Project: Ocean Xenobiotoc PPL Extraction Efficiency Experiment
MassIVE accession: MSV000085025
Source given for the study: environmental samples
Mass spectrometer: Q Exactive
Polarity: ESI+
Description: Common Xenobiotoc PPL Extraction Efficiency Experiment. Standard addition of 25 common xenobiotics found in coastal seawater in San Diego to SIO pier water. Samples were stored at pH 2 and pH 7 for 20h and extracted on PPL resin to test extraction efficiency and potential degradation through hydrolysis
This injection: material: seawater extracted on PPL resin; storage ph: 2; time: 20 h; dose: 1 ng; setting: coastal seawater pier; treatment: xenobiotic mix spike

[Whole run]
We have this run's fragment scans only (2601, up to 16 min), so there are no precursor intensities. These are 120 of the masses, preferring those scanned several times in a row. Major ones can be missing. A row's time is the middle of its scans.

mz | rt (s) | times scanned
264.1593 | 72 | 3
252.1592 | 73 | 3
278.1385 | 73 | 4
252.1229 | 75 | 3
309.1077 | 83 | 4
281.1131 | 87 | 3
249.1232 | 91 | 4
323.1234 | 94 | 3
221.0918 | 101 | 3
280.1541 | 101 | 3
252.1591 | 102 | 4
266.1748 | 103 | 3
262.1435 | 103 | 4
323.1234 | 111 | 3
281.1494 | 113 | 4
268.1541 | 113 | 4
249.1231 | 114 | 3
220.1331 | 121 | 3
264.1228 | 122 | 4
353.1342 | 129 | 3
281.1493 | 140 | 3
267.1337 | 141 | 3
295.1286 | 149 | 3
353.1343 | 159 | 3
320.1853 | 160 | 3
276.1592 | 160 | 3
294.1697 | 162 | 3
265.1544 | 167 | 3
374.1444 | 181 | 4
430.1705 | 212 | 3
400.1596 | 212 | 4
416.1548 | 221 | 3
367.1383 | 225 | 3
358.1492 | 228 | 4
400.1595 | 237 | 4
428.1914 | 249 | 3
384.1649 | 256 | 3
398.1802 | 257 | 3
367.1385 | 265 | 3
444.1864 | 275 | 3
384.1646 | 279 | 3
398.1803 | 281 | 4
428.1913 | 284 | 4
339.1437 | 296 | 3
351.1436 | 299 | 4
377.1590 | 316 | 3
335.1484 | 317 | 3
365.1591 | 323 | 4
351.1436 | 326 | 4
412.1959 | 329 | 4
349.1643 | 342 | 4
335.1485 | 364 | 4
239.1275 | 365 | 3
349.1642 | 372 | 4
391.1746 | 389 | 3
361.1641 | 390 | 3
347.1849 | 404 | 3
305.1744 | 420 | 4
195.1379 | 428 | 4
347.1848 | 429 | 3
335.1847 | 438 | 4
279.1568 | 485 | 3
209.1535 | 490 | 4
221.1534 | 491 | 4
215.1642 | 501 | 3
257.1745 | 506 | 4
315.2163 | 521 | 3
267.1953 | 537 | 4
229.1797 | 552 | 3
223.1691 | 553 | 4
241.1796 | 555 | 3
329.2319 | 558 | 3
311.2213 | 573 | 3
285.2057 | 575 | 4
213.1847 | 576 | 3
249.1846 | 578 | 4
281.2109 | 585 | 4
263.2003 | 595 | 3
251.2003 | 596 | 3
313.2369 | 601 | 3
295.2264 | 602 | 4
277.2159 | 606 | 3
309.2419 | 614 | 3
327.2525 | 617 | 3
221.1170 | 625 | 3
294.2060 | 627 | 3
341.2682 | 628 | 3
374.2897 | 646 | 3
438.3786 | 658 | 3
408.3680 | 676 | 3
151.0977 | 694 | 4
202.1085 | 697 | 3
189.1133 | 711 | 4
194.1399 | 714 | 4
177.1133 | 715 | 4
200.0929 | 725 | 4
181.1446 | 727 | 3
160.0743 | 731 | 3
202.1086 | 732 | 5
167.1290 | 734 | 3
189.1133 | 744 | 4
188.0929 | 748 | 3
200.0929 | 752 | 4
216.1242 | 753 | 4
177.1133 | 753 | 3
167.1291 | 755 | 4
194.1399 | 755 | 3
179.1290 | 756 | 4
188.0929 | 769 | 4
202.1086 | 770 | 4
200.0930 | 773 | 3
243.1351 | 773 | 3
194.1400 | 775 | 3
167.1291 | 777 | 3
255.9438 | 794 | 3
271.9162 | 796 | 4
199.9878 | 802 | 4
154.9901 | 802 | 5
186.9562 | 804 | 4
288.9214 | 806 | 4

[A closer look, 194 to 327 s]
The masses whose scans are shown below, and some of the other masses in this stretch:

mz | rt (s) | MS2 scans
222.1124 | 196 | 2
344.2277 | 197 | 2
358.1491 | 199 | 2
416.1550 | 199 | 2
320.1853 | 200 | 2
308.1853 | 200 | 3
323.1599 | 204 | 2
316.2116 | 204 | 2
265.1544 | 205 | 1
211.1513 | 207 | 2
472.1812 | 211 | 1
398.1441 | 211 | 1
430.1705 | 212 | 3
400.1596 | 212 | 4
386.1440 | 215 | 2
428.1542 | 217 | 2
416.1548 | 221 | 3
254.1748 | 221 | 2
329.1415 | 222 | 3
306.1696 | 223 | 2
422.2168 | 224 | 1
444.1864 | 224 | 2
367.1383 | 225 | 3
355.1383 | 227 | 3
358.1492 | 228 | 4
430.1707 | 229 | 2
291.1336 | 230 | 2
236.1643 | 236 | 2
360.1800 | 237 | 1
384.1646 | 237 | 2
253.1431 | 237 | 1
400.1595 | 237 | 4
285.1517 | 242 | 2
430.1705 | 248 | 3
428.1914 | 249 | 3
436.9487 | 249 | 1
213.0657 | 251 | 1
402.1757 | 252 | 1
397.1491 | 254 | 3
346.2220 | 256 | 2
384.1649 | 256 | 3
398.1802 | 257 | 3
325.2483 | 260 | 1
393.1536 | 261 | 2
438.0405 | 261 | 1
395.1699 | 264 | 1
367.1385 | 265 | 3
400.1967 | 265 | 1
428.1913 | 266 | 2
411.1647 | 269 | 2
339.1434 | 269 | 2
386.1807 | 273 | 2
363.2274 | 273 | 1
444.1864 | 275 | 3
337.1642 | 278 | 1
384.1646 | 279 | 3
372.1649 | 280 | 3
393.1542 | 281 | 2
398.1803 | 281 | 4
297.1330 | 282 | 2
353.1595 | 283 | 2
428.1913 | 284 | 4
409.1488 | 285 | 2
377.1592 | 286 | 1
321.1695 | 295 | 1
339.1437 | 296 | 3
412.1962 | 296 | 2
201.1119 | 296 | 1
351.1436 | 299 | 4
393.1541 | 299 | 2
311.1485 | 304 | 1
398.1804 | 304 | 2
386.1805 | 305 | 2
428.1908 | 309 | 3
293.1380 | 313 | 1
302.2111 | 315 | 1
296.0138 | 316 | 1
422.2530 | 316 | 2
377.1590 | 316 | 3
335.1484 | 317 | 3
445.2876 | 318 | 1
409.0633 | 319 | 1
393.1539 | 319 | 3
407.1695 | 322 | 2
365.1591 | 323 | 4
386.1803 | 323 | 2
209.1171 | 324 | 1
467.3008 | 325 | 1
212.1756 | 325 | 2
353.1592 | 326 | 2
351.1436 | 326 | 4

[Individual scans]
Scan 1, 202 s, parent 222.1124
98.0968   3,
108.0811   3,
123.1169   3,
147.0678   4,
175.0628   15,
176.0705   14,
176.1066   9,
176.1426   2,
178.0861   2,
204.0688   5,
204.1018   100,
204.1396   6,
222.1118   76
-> C12H16NO3+; most likely C12H15NO3 as [M+H]+. No structure assigned.
Annotated peaks: 175.0628 C10H9NO2+•; 176.0705 C10H10NO2+ (loss of C2H6O); 176.1066 C11H14NO+ (loss of CH2O2); 204.1018 C12H14NO2+ (loss of H2O); 222.1118 C12H16NO3+ precursor

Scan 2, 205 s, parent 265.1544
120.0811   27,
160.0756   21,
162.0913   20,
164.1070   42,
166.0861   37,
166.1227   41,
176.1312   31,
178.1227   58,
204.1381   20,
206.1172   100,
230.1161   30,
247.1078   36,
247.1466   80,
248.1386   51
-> Low-mass fragments fit 166.1227 C10H16NO+, 164.1070 C10H14NO+, 162.0913 C10H12NO+, 120.0811 C8H10N+. Possible markers: 120.0811 (phenylalanine immonium).

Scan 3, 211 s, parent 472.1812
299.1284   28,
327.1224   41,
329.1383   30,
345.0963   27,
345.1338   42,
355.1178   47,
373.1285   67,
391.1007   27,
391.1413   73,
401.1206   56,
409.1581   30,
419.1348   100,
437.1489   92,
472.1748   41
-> Ion formula C21H30NO11+; adduct and structure open.

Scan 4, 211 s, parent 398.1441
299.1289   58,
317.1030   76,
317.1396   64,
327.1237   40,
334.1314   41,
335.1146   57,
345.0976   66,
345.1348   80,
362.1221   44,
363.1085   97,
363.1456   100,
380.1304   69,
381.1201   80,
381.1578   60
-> Ion formula C18H24NO9+; adduct and structure open.

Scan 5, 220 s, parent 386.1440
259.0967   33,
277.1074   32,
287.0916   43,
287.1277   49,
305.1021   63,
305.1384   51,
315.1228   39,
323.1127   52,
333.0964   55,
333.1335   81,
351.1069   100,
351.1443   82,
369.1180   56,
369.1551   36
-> C17H24NO9+; most likely C17H20O9 as [M+NH4]+. No structure assigned.
Annotated peaks: 259.0967 C15H15O4+; 277.1074 C15H17O5+; 287.0916 C16H15O5+; 305.1021 C16H17O6+; 323.1127 C16H19O7+ (loss of CH5NO2); 369.1180 C17H21O9+ (loss of NH3)

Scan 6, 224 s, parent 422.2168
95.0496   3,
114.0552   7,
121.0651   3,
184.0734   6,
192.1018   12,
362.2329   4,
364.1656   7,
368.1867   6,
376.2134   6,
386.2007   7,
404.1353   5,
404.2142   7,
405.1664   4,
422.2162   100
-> Losses from the precursor: CH2O2 to 376.2134, 3 H2O to 368.1867. Low-mass fragments fit 121.0651 C8H9O+, 114.0552 C5H8NO2+, 95.0496 C6H7O+.

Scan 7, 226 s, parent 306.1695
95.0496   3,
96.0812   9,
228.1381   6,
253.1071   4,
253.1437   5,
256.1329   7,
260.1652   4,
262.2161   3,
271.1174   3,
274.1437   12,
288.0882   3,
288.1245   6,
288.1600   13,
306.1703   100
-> C17H24NO4+; most likely C17H23NO4 as [M+H]+. No structure assigned.
Annotated peaks: 95.0496 C6H7O+; 96.0812 C6H10N+; 228.1381 C15H18NO+ (loss of C2H6O3); 253.1437 C14H21O4+ (loss of C3H3N); 256.1329 C16H18NO2+; 260.1652 C16H22NO2+ (loss of CH2O2); 274.1437 C16H20NO3+ (loss of CH4O); 288.1600 C17H22NO3+ (loss of H2O); 306.1703 C17H24NO4+ precursor

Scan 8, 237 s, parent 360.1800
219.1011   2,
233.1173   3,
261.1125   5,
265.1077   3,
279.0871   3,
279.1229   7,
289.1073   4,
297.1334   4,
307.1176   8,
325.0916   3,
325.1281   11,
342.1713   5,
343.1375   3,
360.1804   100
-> Losses from the precursor: H2O to 342.1713.

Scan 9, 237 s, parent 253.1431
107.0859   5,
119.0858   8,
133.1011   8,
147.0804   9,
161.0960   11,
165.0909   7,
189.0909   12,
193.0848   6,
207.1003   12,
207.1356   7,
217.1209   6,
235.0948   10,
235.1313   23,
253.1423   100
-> Losses from the precursor: C6H10O4 to 107.0859. Low-mass fragments fit 161.0960 C11H13O+, 147.0804 C10H11O+, 119.0858 C9H11+, 107.0859 C8H11+.

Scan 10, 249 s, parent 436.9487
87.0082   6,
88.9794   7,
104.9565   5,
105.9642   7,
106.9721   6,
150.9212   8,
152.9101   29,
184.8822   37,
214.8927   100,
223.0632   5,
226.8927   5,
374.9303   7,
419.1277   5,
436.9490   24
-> Likely inorganic or metal-containing ion.

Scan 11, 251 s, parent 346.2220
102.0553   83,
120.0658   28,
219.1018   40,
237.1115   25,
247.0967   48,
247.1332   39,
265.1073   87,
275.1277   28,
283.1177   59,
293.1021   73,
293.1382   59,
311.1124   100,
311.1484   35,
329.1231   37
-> Tentative composition C17H32NO6+.

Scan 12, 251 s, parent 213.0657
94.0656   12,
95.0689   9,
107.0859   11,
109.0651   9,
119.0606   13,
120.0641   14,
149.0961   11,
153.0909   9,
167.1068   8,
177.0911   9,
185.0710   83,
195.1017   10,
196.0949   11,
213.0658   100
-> C12H9N2O2+; most likely C12H8N2O2 as [M+H]+. No structure assigned.

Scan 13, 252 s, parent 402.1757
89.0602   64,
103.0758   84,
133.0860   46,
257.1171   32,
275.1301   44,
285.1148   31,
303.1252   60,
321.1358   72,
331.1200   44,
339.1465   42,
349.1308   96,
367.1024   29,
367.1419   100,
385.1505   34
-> Ion formula C18H28NO9+; adduct and structure open. This scan alone may not settle the call.

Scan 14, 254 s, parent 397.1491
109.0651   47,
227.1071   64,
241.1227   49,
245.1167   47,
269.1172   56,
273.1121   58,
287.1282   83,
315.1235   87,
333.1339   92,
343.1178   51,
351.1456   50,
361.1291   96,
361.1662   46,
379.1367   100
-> C19H25O9+; most likely C19H24O9 as [M+H]+. No structure assigned.
Annotated peaks: 109.0651 C7H9O+; 227.1071 C15H15O2+; 241.1227 C16H17O2+; 269.1172 C17H17O3+; 273.1121 C16H17O4+; 287.1282 C17H19O4+; 315.1235 C18H19O5+; 333.1339 C18H21O6+ (loss of CH2O2 + H2O); 343.1178 C19H19O6+ (loss of 3 H2O); 351.1456 C18H23O7+ (loss of CH2O2); 361.1291 C19H21O7+ (loss of 2 H2O)

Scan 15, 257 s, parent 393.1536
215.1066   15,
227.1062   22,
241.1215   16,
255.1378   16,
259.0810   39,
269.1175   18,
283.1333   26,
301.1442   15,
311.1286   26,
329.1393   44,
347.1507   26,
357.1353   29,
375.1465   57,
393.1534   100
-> C20H25O8+; most likely C20H24O8 as [M+H]+. No structure assigned.
Annotated peaks: 215.1066 C14H15O2+; 227.1062 C15H15O2+; 255.1378 C17H19O2+; 259.0810 C11H15O7+; 269.1175 C17H17O3+; 283.1333 C18H19O3+; 301.1442 C18H21O4+ (loss of C2H4O4); 311.1286 C19H19O4+; 329.1393 C19H21O5+ (loss of CH2O2 + H2O); 347.1507 C19H23O6+ (loss of CH2O2); 393.1534 C20H25O8+ precursor

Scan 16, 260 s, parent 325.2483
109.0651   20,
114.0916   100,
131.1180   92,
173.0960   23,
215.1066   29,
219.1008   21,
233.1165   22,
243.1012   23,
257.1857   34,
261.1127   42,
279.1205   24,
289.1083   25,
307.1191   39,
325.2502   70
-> Tentative composition C18H33N2O3+.
Annotated peaks: 109.0651 C7H9O+; 114.0916 C6H12NO+; 131.1180 C6H15N2O+; 173.0960 C12H13O+; 257.1857 C13H25N2O3+ (loss of C5H8); 325.2502 C18H33N2O3+ precursor

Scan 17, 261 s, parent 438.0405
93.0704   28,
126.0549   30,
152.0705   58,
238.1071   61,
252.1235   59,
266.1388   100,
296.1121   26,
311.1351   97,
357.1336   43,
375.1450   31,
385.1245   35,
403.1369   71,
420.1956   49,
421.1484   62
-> Low-mass fragments fit 152.0705 C8H10NO2+, 126.0549 C6H8NO2+, 93.0704 C7H9+.

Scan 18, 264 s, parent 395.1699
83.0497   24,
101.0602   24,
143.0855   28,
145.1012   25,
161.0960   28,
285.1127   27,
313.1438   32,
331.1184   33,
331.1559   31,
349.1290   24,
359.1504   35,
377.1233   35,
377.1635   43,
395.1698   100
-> C20H27O8+; most likely C20H26O8 as [M+H]+. No structure assigned.
Annotated peaks: 83.0497 C5H7O+; 101.0602 C5H9O2+; 143.0855 C11H11+; 145.1012 C11H13+; 161.0960 C11H13O+; 285.1127 C17H17O4+; 313.1438 C19H21O4+; 331.1184 C18H19O6+; 349.1290 C18H21O7+ (loss of C2H6O); 359.1504 C20H23O6+ (loss of 2 H2O); 395.1698 C20H27O8+ precursor

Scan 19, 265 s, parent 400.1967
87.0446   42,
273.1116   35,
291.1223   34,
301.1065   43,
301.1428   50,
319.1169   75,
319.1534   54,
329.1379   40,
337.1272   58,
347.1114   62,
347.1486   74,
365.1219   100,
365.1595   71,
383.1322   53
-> Low-mass fragments fit 87.0446 C4H7O2+.

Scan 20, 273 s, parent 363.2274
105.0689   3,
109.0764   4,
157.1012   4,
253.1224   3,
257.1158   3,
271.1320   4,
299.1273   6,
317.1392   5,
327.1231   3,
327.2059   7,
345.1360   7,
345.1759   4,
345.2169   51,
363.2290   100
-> Tentative composition C20H31N2O4+. Another ion of the same compound would help confirm this.

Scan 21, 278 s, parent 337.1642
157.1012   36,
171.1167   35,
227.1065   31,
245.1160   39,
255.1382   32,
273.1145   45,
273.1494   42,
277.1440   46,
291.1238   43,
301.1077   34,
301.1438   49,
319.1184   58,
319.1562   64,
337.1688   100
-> C18H25O6+; most likely C18H24O6 as [M+H]+. No structure assigned.
Annotated peaks: 157.1012 C12H13+; 171.1167 C13H15+; 227.1065 C15H15O2+; 255.1382 C17H19O2+; 273.1494 C17H21O3+ (loss of CH2O2 + H2O); 277.1440 C16H21O4+ (loss of C2H4O2); 291.1238 C16H19O5+ (loss of C2H6O); 301.1438 C18H21O4+ (loss of 2 H2O); 337.1688 C18H25O6+ precursor

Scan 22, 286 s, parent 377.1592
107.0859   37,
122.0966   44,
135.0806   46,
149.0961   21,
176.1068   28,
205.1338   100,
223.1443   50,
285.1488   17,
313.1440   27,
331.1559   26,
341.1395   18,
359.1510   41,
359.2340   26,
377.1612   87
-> Ion formula C20H25O7+; adduct and structure open. Likely class: Prenol lipids.
Annotated peaks: 107.0859 C8H11+; 135.0806 C9H11O+; 149.0961 C10H13O+; 285.1488 C18H21O3+ (loss of C2H4O4); 313.1440 C19H21O4+ (loss of CH2O2 + H2O); 341.1395 C20H21O5+ (loss of 2 H2O); 377.1612 C20H25O7+ precursor

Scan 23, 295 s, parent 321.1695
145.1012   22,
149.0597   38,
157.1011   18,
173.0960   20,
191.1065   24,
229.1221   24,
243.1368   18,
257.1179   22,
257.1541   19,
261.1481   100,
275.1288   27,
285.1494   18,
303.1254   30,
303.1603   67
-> Ion formula C18H25O5+; adduct and structure open.
Annotated peaks: 145.1012 C11H13+; 149.0597 C9H9O2+; 157.1011 C12H13+; 173.0960 C12H13O+; 191.1065 C12H15O2+; 229.1221 C15H17O2+ (loss of C3H8O3); 257.1179 C16H17O3+; 257.1541 C17H21O2+ (loss of CH2O2 + H2O); 275.1288 C16H19O4+ (loss of C2H6O); 285.1494 C18H21O3+ (loss of 2 H2O); 303.1603 C18H23O4+ (loss of H2O)

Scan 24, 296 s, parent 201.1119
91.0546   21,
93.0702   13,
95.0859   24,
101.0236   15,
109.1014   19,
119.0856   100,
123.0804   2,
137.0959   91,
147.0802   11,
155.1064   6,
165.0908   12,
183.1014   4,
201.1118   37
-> C10H17O4+; most likely C10H16O4 as [M+H]+. No structure assigned.
Annotated peaks: 91.0546 C7H7+; 93.0702 C7H9+; 95.0859 C7H11+; 101.0236 C4H5O3+; 109.1014 C8H13+ (loss of C2H4O4); 119.0856 C9H11+; 137.0959 C9H13O+ (loss of CH2O2 + H2O); 147.0802 C10H11O+ (loss of 3 H2O); 155.1064 C9H15O2+ (loss of CH2O2); 165.0908 C10H13O2+ (loss of 2 H2O); 183.1014 C10H15O3+ (loss of H2O); 201.1118 C10H17O4+ precursor

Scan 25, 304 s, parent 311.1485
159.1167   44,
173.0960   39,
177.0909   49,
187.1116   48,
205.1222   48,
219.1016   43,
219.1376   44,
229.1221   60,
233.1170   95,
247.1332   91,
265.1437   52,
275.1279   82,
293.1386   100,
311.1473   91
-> Losses from the precursor: H2O to 293.1386, 2 H2O to 275.1279, CH2O2 to 265.1437, CH2O2 + H2O to 247.1332. Low-mass fragments fit 173.0960 C12H13O+.

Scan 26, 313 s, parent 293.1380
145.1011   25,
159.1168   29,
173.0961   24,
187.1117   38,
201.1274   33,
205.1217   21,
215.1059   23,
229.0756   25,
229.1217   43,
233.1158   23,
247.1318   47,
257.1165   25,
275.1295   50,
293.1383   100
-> Ion formula C16H21O5+; adduct and structure open.
Annotated peaks: 145.1011 C11H13+; 159.1168 C12H15+; 173.0961 C12H13O+; 187.1117 C13H15O+; 201.1274 C14H17O+ (loss of C2H4O4); 293.1383 C16H21O5+ precursor

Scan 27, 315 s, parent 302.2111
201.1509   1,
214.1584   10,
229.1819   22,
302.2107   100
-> Tentative composition C19H28NO2+.

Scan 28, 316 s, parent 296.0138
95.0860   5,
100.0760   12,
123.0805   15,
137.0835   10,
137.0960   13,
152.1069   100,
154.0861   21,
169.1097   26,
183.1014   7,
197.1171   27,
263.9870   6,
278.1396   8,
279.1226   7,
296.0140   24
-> Low-mass fragments fit 95.0860 C7H11+.

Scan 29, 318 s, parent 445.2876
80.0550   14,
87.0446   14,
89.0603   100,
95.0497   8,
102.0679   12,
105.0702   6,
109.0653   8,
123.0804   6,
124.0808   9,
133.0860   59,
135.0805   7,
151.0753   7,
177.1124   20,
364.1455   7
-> Low-mass fragments fit 135.0805 C9H11O+, 123.0804 C8H11O+, 109.0653 C7H9O+, 105.0702 C8H9+, 95.0497 C6H7O+, 89.0603 C4H9O2+, 87.0446 C4H7O2+. Possible markers: 89.0603 (polyethylene glycol unit).

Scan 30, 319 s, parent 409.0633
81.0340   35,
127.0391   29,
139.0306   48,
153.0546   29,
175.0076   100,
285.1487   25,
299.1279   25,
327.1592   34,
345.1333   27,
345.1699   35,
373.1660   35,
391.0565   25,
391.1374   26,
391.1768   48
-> Low-mass fragments fit 153.0546 C8H9O3+, 127.0391 C6H7O3+, 81.0340 C5H5O+.

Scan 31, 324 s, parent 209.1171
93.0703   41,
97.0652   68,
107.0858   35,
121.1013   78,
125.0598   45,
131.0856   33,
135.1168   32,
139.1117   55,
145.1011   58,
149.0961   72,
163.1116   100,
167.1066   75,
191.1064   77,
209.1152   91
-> Losses from the precursor: H2O to 191.1064, C2H2O to 167.1066, CH2O2 to 163.1116, C2H4O2 to 149.0961. Low-mass fragments fit 149.0961 C10H13O+, 145.1011 C11H13+, 139.1117 C9H15O+, 135.1168 C10H15+, 131.0856 C10H11+, 125.0598 C7H9O2+, 107.0858 C8H11+, 97.0652 C6H9O+, 93.0703 C7H9+.

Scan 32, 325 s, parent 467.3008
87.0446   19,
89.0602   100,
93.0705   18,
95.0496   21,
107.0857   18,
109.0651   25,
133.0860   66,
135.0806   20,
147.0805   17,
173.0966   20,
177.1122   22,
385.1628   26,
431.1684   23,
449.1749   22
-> Low-mass fragments fit 147.0805 C10H11O+, 135.0806 C9H11O+, 109.0651 C7H9O+, 107.0857 C8H11+, 95.0496 C6H7O+, 93.0705 C7H9+, 89.0602 C4H9O2+, 87.0446 C4H7O2+. Possible markers: 89.0602 (polyethylene glycol unit). Formula candidates: C26H43O7+, score 0.23.

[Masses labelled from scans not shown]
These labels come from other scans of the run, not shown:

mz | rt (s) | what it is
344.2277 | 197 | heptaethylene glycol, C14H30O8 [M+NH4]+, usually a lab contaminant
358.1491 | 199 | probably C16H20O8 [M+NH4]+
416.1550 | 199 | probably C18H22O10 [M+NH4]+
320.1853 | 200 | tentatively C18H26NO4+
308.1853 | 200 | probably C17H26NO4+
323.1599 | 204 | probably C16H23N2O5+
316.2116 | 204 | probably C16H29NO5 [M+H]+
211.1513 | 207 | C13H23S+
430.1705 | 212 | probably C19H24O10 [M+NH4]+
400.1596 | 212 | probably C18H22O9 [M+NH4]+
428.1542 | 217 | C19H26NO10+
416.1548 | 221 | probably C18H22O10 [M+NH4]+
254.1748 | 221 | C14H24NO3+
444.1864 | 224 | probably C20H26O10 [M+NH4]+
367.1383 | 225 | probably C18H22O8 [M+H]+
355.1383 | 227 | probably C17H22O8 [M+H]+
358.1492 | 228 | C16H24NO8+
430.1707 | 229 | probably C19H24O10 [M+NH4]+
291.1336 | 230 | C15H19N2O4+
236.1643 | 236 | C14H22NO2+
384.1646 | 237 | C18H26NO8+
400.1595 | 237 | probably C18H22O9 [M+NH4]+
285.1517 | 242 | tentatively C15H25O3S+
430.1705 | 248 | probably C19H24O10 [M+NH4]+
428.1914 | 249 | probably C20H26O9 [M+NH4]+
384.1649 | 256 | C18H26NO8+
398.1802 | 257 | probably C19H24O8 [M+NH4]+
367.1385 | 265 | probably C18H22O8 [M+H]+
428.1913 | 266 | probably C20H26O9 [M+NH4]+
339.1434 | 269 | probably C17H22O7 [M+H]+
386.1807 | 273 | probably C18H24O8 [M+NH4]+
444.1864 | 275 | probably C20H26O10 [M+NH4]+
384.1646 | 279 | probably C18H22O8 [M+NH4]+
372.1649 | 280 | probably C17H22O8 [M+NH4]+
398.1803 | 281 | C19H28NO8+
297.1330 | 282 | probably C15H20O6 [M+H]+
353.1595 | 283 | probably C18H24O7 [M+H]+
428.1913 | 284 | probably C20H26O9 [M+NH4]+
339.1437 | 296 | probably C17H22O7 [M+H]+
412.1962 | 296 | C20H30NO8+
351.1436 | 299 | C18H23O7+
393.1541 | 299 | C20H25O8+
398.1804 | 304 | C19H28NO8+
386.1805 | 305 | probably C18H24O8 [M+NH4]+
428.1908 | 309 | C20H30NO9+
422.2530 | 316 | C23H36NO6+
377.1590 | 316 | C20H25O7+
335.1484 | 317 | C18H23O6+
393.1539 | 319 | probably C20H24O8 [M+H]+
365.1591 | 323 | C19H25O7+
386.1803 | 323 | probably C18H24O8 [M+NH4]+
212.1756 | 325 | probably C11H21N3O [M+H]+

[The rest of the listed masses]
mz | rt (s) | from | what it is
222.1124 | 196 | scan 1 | probably C12H15NO3 [M+H]+
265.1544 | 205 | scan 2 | unlabelled
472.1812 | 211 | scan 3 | probably C21H30NO11+
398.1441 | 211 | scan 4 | probably C18H24NO9+
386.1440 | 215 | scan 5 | probably C17H20O9 [M+NH4]+
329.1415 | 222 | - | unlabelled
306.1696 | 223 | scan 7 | probably C17H23NO4 [M+H]+
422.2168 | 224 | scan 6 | unlabelled
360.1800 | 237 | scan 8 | unlabelled
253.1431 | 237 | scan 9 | unlabelled
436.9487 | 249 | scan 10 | probably an inorganic or metal-containing ion
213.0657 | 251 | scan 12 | probably C12H8N2O2 [M+H]+
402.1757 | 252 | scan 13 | probably C18H28NO9+
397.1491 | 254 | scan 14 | probably C19H24O9 [M+H]+
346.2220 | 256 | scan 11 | tentatively C17H32NO6+
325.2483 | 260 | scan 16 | tentatively C18H33N2O3+
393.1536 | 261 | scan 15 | probably C20H24O8 [M+H]+
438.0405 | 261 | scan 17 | unlabelled
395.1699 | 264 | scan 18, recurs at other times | probably C20H26O8 [M+H]+ (perhaps background, or a peak's tail)
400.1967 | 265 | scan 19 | unlabelled
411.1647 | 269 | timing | probably [M+H]+ of the molecule that gives 428.1913 (C20H26O9)
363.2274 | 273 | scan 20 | tentatively C20H31N2O4+
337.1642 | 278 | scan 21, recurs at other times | probably C18H24O6 [M+H]+ (perhaps background, or a peak's tail)
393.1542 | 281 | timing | probably [M+H-H2O]+ of the molecule that gives 428.1913 (C20H26O9)
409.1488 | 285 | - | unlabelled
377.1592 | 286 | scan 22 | C20H25O7+
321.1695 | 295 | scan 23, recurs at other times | C18H25O5+ (perhaps background, or a peak's tail)
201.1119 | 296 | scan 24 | probably C10H16O4 [M+H]+
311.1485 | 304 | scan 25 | unlabelled
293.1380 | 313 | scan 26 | C16H21O5+
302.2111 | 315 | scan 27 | tentatively C19H28NO2+
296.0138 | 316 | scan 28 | unlabelled
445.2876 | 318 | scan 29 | unlabelled
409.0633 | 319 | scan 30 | unlabelled
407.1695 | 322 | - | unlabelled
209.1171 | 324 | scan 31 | unlabelled
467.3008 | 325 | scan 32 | unlabelled
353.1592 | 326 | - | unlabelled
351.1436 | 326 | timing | probably [M+H-H2O]+ of the molecule that gives 386.1803 (C18H24O8)

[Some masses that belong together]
- At 266 s, 2 masses probably come from one molecule, C20H26O9: 428.1913 [M+NH4]+ and 411.1647 [M+H]+.
- At 284 s, 2 masses probably come from one molecule, C20H26O9: 428.1913 [M+NH4]+ and 393.1542 [M+H-H2O]+.
- At 323 s, 2 masses probably come from one molecule, C18H24O8: 386.1803 [M+NH4]+ and 351.1436 [M+H-H2O]+.